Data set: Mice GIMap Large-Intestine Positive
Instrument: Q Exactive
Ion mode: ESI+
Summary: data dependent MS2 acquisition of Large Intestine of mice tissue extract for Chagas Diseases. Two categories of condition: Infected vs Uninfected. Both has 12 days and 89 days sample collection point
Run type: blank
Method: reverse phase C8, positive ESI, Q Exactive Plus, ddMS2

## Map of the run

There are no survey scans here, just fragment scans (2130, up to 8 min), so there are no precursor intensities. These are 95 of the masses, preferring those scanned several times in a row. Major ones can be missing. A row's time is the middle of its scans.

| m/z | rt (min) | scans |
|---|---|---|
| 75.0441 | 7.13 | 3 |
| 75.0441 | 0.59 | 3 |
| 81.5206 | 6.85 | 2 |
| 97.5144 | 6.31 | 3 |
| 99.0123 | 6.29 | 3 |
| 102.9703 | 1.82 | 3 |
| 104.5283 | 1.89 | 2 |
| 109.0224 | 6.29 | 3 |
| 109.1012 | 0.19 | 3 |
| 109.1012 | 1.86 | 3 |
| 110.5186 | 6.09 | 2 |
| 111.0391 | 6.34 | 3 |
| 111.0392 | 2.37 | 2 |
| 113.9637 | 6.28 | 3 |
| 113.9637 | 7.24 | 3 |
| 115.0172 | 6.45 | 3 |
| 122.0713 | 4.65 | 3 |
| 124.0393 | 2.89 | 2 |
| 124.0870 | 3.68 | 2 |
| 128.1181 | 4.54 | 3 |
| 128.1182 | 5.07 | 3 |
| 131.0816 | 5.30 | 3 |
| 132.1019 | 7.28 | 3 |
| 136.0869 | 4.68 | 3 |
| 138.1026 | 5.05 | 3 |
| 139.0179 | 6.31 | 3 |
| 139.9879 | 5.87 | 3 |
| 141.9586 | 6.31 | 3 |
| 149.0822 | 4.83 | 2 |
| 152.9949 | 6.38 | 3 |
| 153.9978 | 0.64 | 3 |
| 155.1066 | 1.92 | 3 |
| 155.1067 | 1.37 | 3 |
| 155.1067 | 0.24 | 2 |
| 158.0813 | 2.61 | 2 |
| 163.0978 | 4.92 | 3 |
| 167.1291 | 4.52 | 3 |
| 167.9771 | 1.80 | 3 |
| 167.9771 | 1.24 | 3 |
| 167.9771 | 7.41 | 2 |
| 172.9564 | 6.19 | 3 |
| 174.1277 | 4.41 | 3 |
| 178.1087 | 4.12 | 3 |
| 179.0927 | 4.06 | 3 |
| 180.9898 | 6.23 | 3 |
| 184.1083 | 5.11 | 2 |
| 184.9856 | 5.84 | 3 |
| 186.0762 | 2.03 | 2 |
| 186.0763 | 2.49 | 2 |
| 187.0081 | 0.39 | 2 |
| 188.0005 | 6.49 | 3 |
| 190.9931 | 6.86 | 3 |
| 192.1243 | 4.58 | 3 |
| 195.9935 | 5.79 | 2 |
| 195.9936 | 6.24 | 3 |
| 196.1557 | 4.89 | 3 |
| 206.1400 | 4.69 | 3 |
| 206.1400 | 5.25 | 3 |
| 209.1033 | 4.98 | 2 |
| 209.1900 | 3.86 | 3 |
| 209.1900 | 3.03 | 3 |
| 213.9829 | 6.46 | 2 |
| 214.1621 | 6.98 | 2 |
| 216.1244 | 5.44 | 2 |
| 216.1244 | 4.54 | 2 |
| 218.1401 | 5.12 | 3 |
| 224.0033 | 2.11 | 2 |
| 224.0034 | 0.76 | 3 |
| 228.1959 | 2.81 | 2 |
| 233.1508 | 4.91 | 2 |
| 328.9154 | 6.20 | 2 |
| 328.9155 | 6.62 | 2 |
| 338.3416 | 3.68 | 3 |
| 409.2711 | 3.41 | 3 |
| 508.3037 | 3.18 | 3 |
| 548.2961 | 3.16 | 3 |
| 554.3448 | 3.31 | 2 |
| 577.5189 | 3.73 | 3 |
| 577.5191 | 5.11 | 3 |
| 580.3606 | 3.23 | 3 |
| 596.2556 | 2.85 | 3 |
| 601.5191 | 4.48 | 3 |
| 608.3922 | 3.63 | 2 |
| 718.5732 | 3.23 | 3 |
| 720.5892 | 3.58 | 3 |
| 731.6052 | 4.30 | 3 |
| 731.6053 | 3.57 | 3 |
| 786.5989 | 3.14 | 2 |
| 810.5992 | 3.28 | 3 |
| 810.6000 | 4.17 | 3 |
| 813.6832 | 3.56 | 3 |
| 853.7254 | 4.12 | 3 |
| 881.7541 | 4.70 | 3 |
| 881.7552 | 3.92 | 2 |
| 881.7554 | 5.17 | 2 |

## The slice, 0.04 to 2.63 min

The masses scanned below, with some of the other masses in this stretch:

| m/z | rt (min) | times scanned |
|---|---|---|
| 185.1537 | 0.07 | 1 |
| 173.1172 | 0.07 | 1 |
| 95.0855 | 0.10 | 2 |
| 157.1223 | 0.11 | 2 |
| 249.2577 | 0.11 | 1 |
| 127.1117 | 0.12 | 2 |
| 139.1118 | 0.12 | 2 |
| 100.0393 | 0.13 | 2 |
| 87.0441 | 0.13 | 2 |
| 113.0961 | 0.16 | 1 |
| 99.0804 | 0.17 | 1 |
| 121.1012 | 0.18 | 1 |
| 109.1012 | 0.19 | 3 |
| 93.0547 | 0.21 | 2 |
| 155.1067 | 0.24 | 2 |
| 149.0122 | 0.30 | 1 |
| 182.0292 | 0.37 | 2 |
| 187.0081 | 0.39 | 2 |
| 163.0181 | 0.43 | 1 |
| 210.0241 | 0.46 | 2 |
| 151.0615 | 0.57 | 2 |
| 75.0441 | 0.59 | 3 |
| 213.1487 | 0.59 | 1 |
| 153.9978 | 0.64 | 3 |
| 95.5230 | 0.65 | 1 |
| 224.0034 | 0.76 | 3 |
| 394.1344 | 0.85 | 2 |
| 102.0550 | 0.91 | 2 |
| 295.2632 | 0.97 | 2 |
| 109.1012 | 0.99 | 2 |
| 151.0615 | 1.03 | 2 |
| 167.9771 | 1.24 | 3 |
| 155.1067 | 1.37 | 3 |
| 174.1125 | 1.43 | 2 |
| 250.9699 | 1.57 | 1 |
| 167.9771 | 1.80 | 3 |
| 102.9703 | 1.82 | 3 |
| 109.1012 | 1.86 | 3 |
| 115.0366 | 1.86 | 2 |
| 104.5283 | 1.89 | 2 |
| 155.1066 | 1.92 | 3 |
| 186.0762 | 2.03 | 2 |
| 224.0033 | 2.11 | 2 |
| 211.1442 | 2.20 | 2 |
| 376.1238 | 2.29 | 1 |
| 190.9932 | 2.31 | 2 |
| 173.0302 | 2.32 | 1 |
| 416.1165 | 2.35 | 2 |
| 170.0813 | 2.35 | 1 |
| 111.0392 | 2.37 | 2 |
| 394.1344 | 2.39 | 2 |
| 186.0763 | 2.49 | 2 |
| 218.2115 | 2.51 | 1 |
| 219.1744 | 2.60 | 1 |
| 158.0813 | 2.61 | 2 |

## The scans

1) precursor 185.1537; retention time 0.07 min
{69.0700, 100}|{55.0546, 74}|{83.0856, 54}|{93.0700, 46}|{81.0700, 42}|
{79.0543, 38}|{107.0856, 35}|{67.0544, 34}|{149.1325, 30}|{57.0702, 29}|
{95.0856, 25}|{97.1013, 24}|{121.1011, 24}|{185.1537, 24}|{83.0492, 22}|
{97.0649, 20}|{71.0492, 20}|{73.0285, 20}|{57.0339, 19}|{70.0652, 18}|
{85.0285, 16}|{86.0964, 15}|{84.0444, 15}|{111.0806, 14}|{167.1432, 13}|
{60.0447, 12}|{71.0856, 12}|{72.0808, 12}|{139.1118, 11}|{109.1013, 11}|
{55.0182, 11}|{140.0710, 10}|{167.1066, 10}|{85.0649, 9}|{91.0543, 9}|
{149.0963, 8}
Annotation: Formula only (level 4): ion C11H21O2+; adduct uncertain.
Assigned peaks: 55.0182 = C3H3O+; 55.0546 = C4H7+; 57.0339 = C3H5O+; 57.0702 = C4H9+; 67.0544 = C5H7+; 69.0700 = C5H9+; 71.0492 = C4H7O+; 71.0856 = C5H11+; 73.0285 = C3H5O2+; 79.0543 = C6H7+; 81.0700 = C6H9+; 83.0492 = C5H7O+; 83.0856 = C6H11+; 85.0285 = C4H5O2+; 85.0649 = C5H9O+; 91.0543 = C7H7+; 93.0700 = C7H9+; 95.0856 = C7H11+ loss of C4H10O2; 97.0649 = C6H9O+ loss of C5H12O; 97.1013 = C7H13+ loss of C4H8O2; 107.0856 = C8H11+; 109.1013 = C8H13+ loss of C3H8O2; 111.0806 = C7H11O+ loss of C4H10O; 121.1011 = C9H13+; 139.1118 = C9H15O+ loss of C2H6O; 149.1325 = C11H17+ loss of 2 H2O; 167.1432 = C11H19O+ loss of H2O; 185.1537 = C11H21O2+ precursor

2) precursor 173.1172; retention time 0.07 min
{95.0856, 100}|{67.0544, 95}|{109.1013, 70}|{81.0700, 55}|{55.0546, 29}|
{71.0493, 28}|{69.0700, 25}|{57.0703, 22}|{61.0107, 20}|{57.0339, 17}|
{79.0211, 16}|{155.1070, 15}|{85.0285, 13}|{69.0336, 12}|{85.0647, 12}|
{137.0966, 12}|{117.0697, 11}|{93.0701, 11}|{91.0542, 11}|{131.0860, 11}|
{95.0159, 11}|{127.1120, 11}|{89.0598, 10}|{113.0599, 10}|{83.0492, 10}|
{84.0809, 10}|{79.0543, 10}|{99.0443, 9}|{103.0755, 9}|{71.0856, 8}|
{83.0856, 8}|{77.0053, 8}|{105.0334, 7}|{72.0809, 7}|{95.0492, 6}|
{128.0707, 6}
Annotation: Ion formula C9H17O3+; adduct and structure open.
Assigned peaks: 55.0546 = C4H7+; 57.0339 = C3H5O+; 57.0703 = C4H9+; 67.0544 = C5H7+; 69.0336 = C4H5O+; 69.0700 = C5H9+; 71.0493 = C4H7O+; 71.0856 = C5H11+; 79.0543 = C6H7+; 81.0700 = C6H9+ loss of C3H8O3; 83.0492 = C5H7O+ loss of C4H10O2; 83.0856 = C6H11+ loss of C3H6O3; 85.0285 = C4H5O2+ loss of C5H12O; 85.0647 = C5H9O+ loss of C4H8O2; 89.0598 = C4H9O2+ loss of C5H8O; 91.0542 = C7H7+; 93.0701 = C7H9+; 95.0492 = C6H7O+; 95.0856 = C7H11+ loss of C2H6O3; 99.0443 = C5H7O2+ loss of C4H10O; 103.0755 = C5H11O2+ loss of C4H6O; 109.1013 = C8H13+ loss of CH2O2 + H2O; 113.0599 = C6H9O2+ loss of C3H8O; 127.1120 = C8H15O+ loss of CH2O2; 137.0966 = C9H13O+ loss of 2 H2O; 155.1070 = C9H15O2+ loss of H2O

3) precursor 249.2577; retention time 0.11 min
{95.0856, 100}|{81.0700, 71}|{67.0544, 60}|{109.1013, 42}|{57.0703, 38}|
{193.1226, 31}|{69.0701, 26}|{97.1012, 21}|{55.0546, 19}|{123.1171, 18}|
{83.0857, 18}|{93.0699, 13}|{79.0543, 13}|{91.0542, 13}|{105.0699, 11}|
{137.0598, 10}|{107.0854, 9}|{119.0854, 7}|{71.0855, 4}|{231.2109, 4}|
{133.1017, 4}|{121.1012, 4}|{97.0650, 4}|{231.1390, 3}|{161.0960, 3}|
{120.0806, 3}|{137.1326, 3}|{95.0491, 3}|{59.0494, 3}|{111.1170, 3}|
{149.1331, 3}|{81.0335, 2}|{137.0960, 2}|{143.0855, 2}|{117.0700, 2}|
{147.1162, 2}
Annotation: Ion formula C18H33+; adduct and structure open.
Assigned peaks: 55.0546 = C4H7+; 57.0703 = C4H9+; 67.0544 = C5H7+; 69.0701 = C5H9+; 71.0855 = C5H11+; 79.0543 = C6H7+; 81.0700 = C6H9+; 83.0857 = C6H11+; 93.0699 = C7H9+; 95.0856 = C7H11+; 97.1012 = C7H13+; 107.0854 = C8H11+; 109.1013 = C8H13+; 121.1012 = C9H13+; 123.1171 = C9H15+

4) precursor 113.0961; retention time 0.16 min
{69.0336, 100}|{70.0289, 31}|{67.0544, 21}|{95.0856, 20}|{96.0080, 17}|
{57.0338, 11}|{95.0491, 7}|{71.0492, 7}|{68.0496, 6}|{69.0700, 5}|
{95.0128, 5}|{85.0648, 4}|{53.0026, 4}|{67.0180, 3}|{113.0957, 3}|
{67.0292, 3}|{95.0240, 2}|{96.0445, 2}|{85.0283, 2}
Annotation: C7H13O+; most likely C7H12O as [M+H]+. No structure assigned.
Candidates for C7H12O [M+H]+, with the chance of each: 26% 4-Heptenal, CCC=CCCC=O; 4% 1,6-Heptadien-4-ol, C=CCC(O)CC=C; 70% something else
Assigned peaks: 57.0338 = C3H5O+ loss of C4H8; 67.0544 = C5H7+ loss of C2H6O; 69.0336 = C4H5O+ loss of C3H8; 69.0700 = C5H9+ loss of C2H4O; 71.0492 = C4H7O+ loss of C3H6; 95.0856 = C7H11+ loss of H2O; 113.0957 = C7H13O+ precursor

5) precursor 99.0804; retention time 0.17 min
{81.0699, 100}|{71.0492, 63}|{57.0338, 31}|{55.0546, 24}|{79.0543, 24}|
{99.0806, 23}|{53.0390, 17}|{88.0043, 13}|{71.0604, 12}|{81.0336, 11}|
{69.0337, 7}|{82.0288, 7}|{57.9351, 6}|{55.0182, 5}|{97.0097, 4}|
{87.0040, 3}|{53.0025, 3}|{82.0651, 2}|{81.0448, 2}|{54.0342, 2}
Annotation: C6H11O+; most likely C6H10O as [M+H]+. No structure assigned. Likely class: Organooxygen compounds.
Candidates for C6H10O [M+H]+, with the chance of each: 32% hexenal, CCCC=CC=O; 13% Cyclohexanone, O=C1CCCCC1; 4% 4-hexen-3-one, CC=CC(=O)CC; 51% something else
Assigned peaks: 53.0390 = C4H5+ loss of C2H6O; 55.0182 = C3H3O+ loss of C3H8; 55.0546 = C4H7+ loss of C2H4O; 57.0338 = C3H5O+ loss of C3H6; 69.0337 = C4H5O+ loss of C2H6; 71.0492 = C4H7O+ loss of C2H4; 81.0699 = C6H9+ loss of H2O; 99.0806 = C6H11O+ precursor

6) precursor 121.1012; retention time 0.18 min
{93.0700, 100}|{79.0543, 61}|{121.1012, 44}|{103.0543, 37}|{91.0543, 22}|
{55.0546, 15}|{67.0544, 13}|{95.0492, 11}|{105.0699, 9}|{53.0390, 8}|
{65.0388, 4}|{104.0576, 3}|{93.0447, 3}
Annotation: Ion formula C9H13+; adduct and structure open.
Assigned peaks: 53.0390 = C4H5+ loss of C5H8; 55.0546 = C4H7+ loss of C5H6; 67.0544 = C5H7+ loss of C4H6; 79.0543 = C6H7+ loss of C3H6; 91.0543 = C7H7+ loss of C2H6; 93.0700 = C7H9+ loss of C2H4; 105.0699 = C8H9+ loss of CH4; 121.1012 = C9H13+ precursor

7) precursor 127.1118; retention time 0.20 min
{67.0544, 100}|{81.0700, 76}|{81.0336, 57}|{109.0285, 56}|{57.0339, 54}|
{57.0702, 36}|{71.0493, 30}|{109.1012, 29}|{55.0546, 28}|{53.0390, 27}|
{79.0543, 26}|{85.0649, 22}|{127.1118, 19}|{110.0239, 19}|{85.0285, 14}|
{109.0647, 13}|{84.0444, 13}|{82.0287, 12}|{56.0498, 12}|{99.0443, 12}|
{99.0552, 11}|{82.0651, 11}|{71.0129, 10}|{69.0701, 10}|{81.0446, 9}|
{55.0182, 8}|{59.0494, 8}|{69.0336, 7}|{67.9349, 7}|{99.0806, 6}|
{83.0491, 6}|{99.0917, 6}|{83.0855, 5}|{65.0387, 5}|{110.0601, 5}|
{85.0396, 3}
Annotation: C8H15O+; most likely C8H14O as [M+H]+. No structure assigned.
Candidates for C8H14O [M+H]+, with the chance of each: 27% Oct-1-en-3-one, C=CC(=O)CCCCC; 5% 3-ethenylhex-1-en-3-ol, C=CC(O)(C=C)CCC; 4% octa-1,5-dien-4-ol, C=CCC(O)C=CCC; 4% 4-methylhepta-1,6-dien-4-ol, C=CCC(C)(O)CC=C; 60% something else
Assigned peaks: 53.0390 = C4H5+ loss of C4H10O; 55.0182 = C3H3O+ loss of C5H12; 55.0546 = C4H7+ loss of C4H8O; 57.0339 = C3H5O+ loss of C5H10; 57.0702 = C4H9+ loss of C4H6O; 59.0494 = C3H7O+ loss of C5H8; 65.0387 = C5H5+; 67.0544 = C5H7+ loss of C3H8O; 69.0336 = C4H5O+ loss of C4H10; 69.0701 = C5H9+ loss of C3H6O; 71.0493 = C4H7O+ loss of C4H8; 79.0543 = C6H7+; 81.0700 = C6H9+ loss of C2H6O; 83.0491 = C5H7O+ loss of C3H8; 83.0855 = C6H11+ loss of C2H4O; 85.0649 = C5H9O+ loss of C3H6; 99.0806 = C6H11O+ loss of C2H4; 109.1012 = C8H13+ loss of H2O; 127.1118 = C8H15O+ precursor

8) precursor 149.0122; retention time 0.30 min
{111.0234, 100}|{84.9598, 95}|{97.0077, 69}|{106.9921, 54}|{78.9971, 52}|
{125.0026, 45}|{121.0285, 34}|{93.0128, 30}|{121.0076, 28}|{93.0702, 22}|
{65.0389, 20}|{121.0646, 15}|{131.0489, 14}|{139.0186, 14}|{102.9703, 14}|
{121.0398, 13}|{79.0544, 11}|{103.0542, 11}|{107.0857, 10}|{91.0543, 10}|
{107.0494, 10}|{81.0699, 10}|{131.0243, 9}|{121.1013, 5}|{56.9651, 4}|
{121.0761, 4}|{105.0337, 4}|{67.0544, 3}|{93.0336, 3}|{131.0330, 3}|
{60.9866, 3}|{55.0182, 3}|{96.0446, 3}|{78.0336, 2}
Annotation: Precursor loses C2H6O to 102.9703.

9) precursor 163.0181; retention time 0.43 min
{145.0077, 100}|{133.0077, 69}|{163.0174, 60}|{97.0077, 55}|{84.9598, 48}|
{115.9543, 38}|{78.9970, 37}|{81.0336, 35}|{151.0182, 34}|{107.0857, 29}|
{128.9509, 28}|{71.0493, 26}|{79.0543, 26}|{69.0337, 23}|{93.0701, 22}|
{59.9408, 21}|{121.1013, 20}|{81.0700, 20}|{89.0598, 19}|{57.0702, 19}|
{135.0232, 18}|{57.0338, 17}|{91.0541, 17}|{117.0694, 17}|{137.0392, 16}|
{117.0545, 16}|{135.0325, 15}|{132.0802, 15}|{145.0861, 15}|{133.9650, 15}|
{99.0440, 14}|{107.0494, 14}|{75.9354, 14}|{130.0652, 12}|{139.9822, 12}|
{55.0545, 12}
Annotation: Precursor loses H2O to 145.0077, CO to 135.0232, CH2O to 133.0077. By mass alone: 71.0493 C4H7O+, 69.0337 C4H5O+, 57.0338 C3H5O+.

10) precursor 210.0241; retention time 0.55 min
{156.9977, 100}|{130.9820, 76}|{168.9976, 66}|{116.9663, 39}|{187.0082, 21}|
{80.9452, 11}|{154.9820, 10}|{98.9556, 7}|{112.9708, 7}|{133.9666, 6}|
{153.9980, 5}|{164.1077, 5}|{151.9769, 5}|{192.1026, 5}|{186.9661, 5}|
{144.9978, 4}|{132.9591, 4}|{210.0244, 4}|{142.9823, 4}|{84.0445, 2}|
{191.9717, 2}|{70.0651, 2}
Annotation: The ion is best explained as C6H7ClF2N3O+.
Assigned peaks: 144.9978 = C2H4ClF2N2O+ loss of C4H3N; 153.9980 = C3H3ClF2N3+ loss of C3H4O; 154.9820 = C3H2ClF2N2O+ loss of C3H5N; 156.9977 = C3H4ClF2N2O+ loss of C3H3N; 168.9976 = C4H4ClF2N2O+ loss of C2H3N; 210.0244 = C6H7ClF2N3O+ precursor

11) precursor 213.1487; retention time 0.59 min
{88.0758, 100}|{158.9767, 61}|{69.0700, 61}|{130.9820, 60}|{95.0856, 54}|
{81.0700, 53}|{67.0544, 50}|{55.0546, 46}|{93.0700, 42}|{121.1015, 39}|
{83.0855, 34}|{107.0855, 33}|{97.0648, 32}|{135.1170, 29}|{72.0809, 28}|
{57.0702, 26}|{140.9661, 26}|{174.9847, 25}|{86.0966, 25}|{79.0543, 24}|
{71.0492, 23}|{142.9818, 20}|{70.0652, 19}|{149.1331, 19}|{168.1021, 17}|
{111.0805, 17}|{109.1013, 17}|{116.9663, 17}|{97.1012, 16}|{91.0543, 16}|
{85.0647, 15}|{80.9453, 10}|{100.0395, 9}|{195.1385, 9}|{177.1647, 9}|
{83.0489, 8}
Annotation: Precursor loses CH2O2 + H2O to 149.1331. By mass alone: 168.1021 C9H14NO2+, 149.1331 C11H17+, 135.1170 C10H15+, 121.1015 C9H13+, 111.0805 C7H11O+, 109.1013 C8H13+, 107.0855 C8H11+, 97.1012 C7H13+, 97.0648 C6H9O+, 95.0856 C7H11+, 93.0700 C7H9+, 85.0647 C5H9O+, 83.0855 C6H11+, 83.0489 C5H7O+, 81.0700 C6H9+, 79.0543 C6H7+, 71.0492 C4H7O+, 69.0700 C5H9+, 67.0544 C5H7+, 57.0702 C4H9+, 55.0546 C4H7+.

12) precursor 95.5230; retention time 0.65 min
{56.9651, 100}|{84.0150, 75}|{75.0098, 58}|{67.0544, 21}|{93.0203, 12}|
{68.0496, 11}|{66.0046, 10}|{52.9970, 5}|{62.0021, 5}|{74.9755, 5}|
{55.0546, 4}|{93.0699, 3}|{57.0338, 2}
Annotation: Unassigned.

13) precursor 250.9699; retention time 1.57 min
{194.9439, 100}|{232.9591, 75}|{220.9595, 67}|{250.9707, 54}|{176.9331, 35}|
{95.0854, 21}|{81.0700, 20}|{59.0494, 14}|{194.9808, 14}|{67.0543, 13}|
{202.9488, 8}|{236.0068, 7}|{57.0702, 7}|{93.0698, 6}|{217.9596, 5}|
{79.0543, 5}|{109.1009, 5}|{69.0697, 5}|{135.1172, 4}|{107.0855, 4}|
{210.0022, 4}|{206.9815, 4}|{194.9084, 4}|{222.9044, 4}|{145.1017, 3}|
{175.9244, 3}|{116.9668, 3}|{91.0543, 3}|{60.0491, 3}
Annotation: Precursor loses H2O to 232.9591, CH2O to 220.9595. Tentative formulas, best first: C11H8BrO2+ 0.49; C9H9Cl2O2S+ 0.18; C5H4N2O8P+ 0.16.

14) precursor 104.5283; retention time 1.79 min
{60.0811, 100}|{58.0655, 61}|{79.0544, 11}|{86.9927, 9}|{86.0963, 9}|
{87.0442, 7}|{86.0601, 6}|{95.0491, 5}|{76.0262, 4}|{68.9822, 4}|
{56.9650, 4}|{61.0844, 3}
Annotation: Unknown.

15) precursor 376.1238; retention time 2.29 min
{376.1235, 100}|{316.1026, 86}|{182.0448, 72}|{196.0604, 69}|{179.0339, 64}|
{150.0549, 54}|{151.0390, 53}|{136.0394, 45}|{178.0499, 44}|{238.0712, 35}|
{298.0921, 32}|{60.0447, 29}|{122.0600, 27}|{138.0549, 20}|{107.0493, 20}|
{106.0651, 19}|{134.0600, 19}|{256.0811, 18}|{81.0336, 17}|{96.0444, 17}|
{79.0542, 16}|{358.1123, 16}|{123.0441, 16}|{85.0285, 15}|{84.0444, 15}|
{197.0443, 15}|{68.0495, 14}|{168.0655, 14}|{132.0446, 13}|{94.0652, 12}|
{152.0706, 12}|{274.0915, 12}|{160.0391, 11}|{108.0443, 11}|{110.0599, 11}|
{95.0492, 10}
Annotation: Ion formula C15H22NO10+; adduct and structure open.
Assigned peaks: 60.0447 = C2H6NO+; 68.0495 = C4H6N+; 79.0542 = C6H7+; 81.0336 = C5H5O+; 84.0444 = C4H6NO+; 85.0285 = C4H5O2+; 94.0652 = C6H8N+; 95.0492 = C6H7O+; 96.0444 = C5H6NO+; 106.0651 = C7H8N+; 107.0493 = C7H7O+; 108.0443 = C6H6NO+; 110.0599 = C6H8NO+; 122.0600 = C7H8NO+; 123.0441 = C7H7O2+; 132.0446 = C8H6NO+; 134.0600 = C8H8NO+; 136.0394 = C7H6NO2+; 138.0549 = C7H8NO2+; 150.0549 = C8H8NO2+; 151.0390 = C8H7O3+; 152.0706 = C8H10NO2+; 160.0391 = C9H6NO2+; 168.0655 = C8H10NO3+; 178.0499 = C9H8NO3+; 179.0339 = C9H7O4+; 182.0448 = C8H8NO4+; 196.0604 = C9H10NO4+; 197.0443 = C9H9O5+; 238.0712 = C11H12NO5+; 256.0811 = C11H14NO6+; 274.0915 = C11H16NO7+; 298.0921 = C13H16NO7+ loss of C2H6O3; 316.1026 = C13H18NO8+ loss of C2H4O2; 358.1123 = C15H20NO9+ loss of H2O; 376.1235 = C15H22NO10+ precursor

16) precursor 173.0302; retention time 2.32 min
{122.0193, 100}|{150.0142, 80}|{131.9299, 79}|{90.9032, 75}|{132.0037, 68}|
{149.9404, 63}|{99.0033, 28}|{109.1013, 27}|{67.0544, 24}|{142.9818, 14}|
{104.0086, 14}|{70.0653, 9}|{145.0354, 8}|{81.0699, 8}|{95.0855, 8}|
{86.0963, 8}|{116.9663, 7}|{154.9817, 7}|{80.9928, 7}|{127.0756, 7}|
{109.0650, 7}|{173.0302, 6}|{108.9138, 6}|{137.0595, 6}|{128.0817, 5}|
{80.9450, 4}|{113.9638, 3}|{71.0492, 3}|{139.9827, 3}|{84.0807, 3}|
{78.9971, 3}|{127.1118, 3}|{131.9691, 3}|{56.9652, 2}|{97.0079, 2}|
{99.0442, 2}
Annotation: Unknown.

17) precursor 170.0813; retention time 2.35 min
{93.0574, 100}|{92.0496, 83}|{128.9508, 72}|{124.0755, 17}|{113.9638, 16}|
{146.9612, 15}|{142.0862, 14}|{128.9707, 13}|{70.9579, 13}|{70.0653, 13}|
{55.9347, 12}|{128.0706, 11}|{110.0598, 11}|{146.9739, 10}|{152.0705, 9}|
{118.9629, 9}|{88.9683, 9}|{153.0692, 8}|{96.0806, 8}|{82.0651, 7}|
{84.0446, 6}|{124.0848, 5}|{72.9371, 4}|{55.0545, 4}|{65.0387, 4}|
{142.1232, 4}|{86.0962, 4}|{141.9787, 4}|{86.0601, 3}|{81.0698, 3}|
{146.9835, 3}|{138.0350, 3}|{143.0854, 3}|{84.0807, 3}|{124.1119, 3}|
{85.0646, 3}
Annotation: Ion formula C8H12NO3+; adduct and structure open.
Assigned peaks: 70.0653 = C4H8N+; 82.0651 = C5H8N+ loss of C3H4O3; 84.0446 = C4H6NO+ loss of C4H6O2; 92.0496 = C6H6N+ loss of C2H6O3; 93.0574 = C6H7N+•; 96.0806 = C6H10N+ loss of C2H2O3; 110.0598 = C6H8NO+ loss of C2H4O2; 124.0755 = C7H10NO+ loss of CH2O2; 128.0706 = C6H10NO2+ loss of C2H2O; 142.0862 = C7H12NO2+ loss of CO; 152.0705 = C8H10NO2+ loss of H2O

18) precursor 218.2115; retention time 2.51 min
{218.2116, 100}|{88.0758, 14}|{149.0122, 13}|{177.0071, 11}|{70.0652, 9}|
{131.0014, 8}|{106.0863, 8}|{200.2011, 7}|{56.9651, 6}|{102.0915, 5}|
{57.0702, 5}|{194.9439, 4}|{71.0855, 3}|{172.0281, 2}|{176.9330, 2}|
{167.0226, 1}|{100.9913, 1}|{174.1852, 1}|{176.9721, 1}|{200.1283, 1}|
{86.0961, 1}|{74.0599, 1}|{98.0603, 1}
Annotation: Ion formula C12H28NO2+; adduct and structure open.
Assigned peaks: 57.0702 = C4H9+; 71.0855 = C5H11+; 174.1852 = C10H24NO+ loss of C2H4O; 200.2011 = C12H26NO+ loss of H2O; 218.2116 = C12H28NO2+ precursor

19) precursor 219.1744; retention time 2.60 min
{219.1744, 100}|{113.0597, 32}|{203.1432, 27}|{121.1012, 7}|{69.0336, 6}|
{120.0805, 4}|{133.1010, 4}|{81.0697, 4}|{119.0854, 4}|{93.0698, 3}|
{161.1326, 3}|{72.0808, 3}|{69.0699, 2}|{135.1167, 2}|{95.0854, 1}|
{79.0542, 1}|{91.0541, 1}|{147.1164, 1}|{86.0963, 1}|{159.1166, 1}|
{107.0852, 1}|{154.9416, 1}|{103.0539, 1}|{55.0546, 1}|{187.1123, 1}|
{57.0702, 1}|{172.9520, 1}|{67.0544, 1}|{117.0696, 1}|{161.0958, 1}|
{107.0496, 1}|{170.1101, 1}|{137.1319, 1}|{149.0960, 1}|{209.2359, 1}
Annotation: By mass alone: 161.1326 C12H17+, 135.1167 C10H15+, 133.1010 C10H13+, 121.1012 C9H13+, 119.0854 C9H11+, 93.0698 C7H9+, 81.0697 C6H9+, 69.0699 C5H9+, 69.0336 C4H5O+.

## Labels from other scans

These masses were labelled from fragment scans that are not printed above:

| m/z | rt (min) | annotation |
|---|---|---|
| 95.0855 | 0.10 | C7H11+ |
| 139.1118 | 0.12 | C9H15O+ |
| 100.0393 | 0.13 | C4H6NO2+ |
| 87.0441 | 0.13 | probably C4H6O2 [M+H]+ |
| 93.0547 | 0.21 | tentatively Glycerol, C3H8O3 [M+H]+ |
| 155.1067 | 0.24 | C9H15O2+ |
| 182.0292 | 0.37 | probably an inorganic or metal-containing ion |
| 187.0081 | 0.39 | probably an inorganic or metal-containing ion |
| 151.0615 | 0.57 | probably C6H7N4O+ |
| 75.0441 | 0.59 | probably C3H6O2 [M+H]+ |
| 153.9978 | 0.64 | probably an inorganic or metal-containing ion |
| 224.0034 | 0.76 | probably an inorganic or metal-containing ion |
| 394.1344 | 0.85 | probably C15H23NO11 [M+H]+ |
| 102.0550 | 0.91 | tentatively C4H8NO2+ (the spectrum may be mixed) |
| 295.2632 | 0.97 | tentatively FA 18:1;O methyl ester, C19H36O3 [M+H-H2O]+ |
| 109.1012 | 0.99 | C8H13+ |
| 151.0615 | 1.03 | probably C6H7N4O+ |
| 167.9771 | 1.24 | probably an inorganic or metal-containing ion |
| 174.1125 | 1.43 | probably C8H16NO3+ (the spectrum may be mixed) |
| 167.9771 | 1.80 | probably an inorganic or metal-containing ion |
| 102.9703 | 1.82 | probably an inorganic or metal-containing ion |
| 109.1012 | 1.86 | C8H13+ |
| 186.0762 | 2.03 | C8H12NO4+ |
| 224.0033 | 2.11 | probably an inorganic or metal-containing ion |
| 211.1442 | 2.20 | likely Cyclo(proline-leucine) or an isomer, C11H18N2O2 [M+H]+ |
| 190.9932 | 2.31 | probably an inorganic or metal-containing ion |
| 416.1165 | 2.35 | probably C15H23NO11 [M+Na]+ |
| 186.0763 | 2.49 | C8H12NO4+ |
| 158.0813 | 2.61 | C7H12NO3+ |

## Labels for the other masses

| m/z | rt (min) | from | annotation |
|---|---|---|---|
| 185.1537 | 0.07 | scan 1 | C11H21O2+ |
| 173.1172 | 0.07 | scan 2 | C9H17O3+ |
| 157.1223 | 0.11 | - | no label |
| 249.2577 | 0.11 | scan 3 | C18H33+ |
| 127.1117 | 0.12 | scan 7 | probably C8H14O [M+H]+ |
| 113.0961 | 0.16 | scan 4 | probably C7H12O [M+H]+ |
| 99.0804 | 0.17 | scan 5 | probably C6H10O [M+H]+ |
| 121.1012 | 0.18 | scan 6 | C9H13+ |
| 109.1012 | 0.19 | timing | probably [M+H-H2O]+ of the molecule that gives 127.1117 (C8H14O) |
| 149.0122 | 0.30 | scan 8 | no label |
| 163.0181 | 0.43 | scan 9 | no label |
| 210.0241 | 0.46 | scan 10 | C6H7ClF2N3O+ |
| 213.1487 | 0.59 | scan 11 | no label |
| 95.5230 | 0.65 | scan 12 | no label |
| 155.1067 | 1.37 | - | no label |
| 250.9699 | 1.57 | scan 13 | no label |
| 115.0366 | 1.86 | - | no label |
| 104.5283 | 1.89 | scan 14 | no label |
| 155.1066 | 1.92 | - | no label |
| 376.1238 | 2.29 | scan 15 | C15H22NO10+ |
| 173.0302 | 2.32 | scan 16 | no label |
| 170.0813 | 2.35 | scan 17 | C8H12NO3+ |
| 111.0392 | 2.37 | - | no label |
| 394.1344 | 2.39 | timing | probably [M+H]+ of the molecule that gives 416.1165 (C15H23NO11) |
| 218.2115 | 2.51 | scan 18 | C12H28NO2+ |
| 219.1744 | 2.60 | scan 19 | no label |

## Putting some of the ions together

- At 0.12 min, 2 masses probably come from one molecule, C8H14O: 127.1117 [M+H]+ and 109.1012 [M+H-H2O]+.
- At 2.35 min, 2 masses probably come from one molecule, C15H23NO11: 416.1165 [M+Na]+ and 394.1344 [M+H]+.